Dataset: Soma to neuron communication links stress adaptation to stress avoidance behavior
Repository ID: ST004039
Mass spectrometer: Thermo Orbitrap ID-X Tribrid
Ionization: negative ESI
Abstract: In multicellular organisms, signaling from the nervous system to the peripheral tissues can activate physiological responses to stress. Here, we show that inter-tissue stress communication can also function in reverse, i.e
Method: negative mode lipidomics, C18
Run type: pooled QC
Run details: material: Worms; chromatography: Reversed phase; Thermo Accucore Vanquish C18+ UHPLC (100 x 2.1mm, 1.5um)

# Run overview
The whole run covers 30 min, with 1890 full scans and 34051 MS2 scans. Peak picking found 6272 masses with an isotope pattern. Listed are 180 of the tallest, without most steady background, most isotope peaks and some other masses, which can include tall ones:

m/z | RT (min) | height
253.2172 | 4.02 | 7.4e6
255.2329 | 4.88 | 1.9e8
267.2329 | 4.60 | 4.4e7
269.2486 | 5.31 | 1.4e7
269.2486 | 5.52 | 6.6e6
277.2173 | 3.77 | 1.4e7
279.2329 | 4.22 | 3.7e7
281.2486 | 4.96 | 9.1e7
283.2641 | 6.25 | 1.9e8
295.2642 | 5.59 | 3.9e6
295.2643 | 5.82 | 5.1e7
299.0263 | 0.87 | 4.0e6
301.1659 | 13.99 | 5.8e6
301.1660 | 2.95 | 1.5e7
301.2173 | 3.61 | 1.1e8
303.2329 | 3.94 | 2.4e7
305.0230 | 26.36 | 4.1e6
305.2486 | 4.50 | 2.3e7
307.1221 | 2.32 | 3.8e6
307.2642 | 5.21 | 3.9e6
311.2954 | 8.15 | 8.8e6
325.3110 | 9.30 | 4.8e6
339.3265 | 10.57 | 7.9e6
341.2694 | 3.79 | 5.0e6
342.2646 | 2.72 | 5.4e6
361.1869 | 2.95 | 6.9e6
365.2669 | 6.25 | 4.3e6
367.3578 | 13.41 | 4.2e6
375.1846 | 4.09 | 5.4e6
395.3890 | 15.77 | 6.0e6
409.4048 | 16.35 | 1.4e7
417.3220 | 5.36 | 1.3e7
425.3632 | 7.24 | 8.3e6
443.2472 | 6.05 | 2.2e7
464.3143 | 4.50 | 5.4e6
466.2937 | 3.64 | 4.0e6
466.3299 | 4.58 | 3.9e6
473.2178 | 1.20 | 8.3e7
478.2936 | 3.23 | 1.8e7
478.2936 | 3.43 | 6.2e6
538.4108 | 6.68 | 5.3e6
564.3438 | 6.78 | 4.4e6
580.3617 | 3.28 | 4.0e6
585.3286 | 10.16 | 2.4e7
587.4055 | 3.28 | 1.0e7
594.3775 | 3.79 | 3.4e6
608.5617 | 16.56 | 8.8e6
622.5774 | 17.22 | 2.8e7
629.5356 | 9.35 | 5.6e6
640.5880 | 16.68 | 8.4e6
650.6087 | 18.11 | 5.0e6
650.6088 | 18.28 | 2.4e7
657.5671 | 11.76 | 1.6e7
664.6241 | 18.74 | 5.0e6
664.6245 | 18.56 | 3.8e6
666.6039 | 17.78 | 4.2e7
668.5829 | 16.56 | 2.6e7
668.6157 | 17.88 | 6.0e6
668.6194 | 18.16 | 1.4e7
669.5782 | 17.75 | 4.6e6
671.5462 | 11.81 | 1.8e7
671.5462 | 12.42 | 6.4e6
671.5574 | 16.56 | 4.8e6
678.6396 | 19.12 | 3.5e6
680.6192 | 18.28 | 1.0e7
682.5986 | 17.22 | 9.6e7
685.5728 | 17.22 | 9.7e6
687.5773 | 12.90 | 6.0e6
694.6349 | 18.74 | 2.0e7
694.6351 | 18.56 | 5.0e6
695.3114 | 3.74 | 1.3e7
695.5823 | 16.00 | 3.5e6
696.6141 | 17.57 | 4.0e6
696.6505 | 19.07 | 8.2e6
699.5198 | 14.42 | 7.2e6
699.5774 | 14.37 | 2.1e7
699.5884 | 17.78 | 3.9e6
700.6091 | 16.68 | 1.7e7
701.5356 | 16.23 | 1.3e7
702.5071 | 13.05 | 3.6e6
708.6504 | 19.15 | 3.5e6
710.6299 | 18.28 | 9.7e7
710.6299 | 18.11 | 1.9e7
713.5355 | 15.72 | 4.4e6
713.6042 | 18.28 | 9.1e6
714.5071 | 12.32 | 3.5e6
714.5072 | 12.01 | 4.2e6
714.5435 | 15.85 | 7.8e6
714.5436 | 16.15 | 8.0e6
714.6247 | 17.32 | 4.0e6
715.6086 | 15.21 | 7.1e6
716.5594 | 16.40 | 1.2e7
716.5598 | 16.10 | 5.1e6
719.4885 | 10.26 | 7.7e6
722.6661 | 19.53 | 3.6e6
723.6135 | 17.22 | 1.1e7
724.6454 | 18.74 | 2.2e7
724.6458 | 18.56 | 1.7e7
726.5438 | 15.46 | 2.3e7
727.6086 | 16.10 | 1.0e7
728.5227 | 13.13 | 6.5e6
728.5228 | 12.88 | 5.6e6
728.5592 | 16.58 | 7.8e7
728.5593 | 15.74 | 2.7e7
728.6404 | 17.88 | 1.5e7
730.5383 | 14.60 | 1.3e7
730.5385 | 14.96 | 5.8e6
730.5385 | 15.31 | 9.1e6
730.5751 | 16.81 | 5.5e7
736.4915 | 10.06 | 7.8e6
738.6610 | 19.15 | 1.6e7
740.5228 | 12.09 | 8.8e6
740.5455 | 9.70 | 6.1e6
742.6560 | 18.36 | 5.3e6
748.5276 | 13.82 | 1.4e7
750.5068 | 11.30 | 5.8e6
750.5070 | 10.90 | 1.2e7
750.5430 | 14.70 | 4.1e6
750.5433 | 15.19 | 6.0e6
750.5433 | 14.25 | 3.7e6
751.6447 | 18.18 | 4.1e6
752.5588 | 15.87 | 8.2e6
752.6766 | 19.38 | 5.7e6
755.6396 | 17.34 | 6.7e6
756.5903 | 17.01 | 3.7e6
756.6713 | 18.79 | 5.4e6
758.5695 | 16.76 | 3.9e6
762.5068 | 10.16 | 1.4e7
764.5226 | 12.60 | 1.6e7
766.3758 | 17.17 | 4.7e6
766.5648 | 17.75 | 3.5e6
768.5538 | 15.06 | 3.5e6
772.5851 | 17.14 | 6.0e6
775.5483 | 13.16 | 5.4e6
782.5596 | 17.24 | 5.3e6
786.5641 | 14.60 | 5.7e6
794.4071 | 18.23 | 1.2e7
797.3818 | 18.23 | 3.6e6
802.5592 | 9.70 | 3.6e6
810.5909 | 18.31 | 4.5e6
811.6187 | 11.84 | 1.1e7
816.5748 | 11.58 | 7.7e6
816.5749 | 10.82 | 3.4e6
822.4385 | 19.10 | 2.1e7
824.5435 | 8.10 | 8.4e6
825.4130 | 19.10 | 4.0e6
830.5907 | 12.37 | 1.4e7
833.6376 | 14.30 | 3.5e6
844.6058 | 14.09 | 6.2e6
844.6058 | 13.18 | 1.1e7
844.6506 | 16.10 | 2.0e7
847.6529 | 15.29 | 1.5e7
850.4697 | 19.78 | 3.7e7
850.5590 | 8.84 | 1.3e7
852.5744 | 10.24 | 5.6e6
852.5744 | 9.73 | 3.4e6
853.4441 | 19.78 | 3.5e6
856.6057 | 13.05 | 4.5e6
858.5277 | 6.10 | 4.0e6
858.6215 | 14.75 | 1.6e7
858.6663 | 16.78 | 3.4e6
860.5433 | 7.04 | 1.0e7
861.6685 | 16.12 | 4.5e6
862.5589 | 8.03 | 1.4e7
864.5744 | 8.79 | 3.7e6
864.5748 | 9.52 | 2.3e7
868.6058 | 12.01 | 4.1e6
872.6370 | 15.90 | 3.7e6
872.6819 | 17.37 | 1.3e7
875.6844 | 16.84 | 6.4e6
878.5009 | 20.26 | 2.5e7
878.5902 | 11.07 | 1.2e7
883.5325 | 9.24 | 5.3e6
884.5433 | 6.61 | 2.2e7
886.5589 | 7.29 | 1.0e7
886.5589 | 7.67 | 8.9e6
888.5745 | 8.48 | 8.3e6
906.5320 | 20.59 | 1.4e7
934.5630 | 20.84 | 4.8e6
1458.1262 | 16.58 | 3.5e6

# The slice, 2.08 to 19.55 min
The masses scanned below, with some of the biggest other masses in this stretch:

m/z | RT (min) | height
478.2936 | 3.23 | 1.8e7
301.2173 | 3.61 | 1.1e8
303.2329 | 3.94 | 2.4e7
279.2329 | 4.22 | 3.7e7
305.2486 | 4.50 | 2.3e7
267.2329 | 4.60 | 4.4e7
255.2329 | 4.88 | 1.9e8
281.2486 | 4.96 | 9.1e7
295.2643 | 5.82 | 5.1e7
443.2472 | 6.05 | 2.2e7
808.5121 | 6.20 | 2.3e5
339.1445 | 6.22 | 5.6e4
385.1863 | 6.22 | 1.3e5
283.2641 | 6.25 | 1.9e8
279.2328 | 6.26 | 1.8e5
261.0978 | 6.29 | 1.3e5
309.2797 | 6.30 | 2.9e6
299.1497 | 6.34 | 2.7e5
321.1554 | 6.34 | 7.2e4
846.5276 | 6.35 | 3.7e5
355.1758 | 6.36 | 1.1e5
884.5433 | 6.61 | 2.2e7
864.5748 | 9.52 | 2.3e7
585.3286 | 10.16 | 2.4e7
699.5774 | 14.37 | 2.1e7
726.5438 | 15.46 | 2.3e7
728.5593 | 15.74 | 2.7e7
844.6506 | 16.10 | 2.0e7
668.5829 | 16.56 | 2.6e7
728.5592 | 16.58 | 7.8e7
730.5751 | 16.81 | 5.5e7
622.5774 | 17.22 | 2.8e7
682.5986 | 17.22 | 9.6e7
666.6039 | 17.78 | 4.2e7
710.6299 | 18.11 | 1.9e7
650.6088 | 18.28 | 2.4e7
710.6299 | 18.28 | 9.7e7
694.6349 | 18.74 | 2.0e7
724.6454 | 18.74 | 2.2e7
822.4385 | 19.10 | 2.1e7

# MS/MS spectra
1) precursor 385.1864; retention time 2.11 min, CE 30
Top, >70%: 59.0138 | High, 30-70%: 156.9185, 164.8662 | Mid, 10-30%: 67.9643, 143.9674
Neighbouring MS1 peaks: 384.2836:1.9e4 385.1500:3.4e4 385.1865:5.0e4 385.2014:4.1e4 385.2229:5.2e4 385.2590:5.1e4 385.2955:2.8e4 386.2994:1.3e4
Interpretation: Tentative composition C19H29O8-. This scan alone may not settle the call. The spectrum may be mixed.

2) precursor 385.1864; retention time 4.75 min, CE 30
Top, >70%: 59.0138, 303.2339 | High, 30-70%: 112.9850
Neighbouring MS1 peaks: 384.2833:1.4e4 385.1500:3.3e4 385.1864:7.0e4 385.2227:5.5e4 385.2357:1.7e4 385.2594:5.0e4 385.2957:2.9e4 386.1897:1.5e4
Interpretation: Tentative composition C19H29O8-. This scan alone may not settle the call. The spectrum may be mixed.

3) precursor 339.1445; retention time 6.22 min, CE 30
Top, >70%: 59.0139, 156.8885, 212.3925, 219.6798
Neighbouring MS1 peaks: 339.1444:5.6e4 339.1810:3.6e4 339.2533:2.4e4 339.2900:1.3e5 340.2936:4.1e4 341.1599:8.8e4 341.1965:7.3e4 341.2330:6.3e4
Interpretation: Ion formula C17H23O7-; adduct and structure open. Another ion of the same compound would help confirm this. The spectrum may be mixed.

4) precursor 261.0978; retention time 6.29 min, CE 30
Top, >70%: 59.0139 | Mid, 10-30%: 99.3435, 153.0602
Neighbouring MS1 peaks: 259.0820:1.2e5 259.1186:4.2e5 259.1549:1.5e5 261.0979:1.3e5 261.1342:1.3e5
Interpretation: Ion formula C11H17O7-; adduct and structure open. This scan alone may not settle the call. The spectrum may be mixed.
Fragment ions: 59.0139: C2H3O2-

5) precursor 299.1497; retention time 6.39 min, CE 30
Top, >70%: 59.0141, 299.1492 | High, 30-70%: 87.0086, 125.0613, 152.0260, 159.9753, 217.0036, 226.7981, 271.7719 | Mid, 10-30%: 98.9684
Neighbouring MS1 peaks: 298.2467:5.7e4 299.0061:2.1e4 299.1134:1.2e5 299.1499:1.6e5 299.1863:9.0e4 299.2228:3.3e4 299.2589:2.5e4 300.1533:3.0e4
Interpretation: Tentative composition C15H23O6-. This scan alone may not settle the call. The spectrum may be mixed.

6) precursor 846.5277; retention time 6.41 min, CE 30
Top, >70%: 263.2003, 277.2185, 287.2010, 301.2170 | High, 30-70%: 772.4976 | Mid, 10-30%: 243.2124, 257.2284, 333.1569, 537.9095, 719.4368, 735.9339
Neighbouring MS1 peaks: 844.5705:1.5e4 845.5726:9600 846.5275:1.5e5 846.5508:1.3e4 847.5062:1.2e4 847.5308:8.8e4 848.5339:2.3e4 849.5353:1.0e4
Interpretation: Ion formula C47H77NO10P-; adduct and structure open.
Fragment ions: 301.2170: C20H29O2-; 287.2010: C19H27O2-; 257.2284: C19H29-; 243.2124: C18H27-

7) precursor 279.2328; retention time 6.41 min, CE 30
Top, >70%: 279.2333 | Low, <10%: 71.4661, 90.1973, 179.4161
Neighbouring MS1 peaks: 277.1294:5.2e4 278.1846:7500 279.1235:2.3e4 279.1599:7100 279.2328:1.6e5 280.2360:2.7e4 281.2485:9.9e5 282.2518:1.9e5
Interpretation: Tentative composition C18H31O2-. Another ion of the same compound would help confirm this.

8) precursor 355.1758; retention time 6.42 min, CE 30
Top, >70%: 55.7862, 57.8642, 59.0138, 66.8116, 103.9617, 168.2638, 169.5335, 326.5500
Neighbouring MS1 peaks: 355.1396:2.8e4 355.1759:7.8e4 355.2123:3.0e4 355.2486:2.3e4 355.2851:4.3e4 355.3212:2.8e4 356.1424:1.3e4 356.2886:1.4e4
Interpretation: Tentative composition C18H27O7-. This scan alone may not settle the call. Some main peaks are unassigned, so the spectrum may be mixed. The spectrum may be mixed.

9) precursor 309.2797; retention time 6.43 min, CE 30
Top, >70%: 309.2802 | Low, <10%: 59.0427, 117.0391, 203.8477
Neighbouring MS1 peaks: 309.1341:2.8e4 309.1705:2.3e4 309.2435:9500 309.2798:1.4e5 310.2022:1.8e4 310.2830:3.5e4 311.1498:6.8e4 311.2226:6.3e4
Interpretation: Tentative composition C20H37O2-. This scan alone may not settle the call.

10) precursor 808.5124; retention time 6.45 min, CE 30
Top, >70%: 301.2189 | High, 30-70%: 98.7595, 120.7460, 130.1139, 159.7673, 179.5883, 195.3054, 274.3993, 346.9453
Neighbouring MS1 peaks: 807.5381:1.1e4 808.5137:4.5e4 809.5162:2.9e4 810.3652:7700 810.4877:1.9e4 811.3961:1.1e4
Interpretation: Tentative composition C44H75NO10P-. This scan alone may not settle the call. Some main peaks are unassigned, so the spectrum may be mixed.

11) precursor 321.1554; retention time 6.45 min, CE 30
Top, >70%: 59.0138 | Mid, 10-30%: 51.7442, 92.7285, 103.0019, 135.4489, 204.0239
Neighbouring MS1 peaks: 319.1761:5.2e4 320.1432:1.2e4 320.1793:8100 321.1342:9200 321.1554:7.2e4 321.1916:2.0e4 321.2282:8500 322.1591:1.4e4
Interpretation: Ion formula C14H25O8-; adduct and structure open. This scan alone may not settle the call. Some main peaks are unassigned, so the spectrum may be mixed.

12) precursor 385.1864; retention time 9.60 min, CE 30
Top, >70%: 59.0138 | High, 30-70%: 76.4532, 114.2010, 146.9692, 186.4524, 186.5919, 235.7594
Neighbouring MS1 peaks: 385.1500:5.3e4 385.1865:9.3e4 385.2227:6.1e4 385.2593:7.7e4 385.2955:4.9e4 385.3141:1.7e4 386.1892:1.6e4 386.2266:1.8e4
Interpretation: Tentative composition C19H29O8-. This scan alone may not settle the call. Some main peaks are unassigned, so the spectrum may be mixed. The spectrum may be mixed.

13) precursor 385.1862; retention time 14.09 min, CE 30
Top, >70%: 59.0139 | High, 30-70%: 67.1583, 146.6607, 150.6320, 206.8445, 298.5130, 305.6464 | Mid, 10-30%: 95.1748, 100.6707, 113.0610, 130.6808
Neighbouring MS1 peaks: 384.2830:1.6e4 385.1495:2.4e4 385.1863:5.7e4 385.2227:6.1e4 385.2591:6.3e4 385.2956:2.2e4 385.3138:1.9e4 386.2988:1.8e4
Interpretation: Ion formula C19H29O8-; adduct and structure open. Some main peaks are unassigned, so the spectrum may be mixed. The spectrum may be mixed.

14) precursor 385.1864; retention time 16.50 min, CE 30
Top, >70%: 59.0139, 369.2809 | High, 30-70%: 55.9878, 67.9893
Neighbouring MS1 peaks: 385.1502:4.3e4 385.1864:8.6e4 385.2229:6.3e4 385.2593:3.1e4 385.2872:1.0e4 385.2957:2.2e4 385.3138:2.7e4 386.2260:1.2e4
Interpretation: Tentative composition C19H29O8-. This scan alone may not settle the call. The spectrum may be mixed.

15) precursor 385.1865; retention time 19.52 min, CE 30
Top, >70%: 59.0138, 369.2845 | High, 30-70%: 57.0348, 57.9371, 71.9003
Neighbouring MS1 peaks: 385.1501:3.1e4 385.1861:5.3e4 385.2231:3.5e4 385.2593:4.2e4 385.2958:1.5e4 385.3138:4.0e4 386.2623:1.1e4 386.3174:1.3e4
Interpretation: Tentative composition C19H29O8-. This scan alone may not settle the call. The spectrum may be mixed.

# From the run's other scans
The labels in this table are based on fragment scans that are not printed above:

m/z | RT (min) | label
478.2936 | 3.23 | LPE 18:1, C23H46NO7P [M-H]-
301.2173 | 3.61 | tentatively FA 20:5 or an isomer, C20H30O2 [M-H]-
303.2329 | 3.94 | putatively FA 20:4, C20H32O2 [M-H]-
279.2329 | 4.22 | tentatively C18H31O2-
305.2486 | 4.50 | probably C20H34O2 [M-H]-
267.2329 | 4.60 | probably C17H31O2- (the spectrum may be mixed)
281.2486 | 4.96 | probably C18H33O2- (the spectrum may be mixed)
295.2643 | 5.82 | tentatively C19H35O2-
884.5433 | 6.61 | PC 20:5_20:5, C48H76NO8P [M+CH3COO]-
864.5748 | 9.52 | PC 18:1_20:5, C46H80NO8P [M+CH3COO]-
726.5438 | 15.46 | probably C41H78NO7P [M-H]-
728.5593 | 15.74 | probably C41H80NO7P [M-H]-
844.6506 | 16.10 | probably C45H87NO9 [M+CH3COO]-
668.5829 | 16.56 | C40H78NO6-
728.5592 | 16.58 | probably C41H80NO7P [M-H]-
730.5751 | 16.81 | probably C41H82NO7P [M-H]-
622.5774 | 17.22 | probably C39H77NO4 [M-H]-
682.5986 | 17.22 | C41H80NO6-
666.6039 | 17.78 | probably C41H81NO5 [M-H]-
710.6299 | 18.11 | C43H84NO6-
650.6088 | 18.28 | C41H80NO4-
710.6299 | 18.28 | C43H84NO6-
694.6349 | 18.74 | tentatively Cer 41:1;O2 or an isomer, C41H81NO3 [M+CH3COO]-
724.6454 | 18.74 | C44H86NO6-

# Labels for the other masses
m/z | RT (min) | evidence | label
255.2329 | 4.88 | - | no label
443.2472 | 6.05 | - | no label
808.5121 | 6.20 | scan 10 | tentatively C44H75NO10P- (the spectrum may be mixed)
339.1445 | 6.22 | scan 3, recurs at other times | probably C17H23O7- (the spectrum may be mixed) (perhaps background, or a peak's tail)
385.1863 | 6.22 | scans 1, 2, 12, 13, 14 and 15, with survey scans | probably an isotope peak of 383.1891, and not the ion that its scan alone suggests
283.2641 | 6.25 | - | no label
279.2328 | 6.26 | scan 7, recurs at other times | tentatively C18H31O2- (perhaps background, or a peak's tail)
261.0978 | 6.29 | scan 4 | probably C11H17O7- (the spectrum may be mixed)
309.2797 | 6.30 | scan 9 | tentatively C20H37O2-
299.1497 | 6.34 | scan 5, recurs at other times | tentatively C15H23O6- (the spectrum may be mixed) (perhaps background, or a peak's tail)
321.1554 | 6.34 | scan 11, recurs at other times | probably C14H25O8- (the spectrum may be mixed) (perhaps background, or a peak's tail)
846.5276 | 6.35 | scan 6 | C47H77NO10P-
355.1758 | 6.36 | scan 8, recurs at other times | tentatively C18H27O7- (the spectrum may be mixed) (perhaps background, or a peak's tail)
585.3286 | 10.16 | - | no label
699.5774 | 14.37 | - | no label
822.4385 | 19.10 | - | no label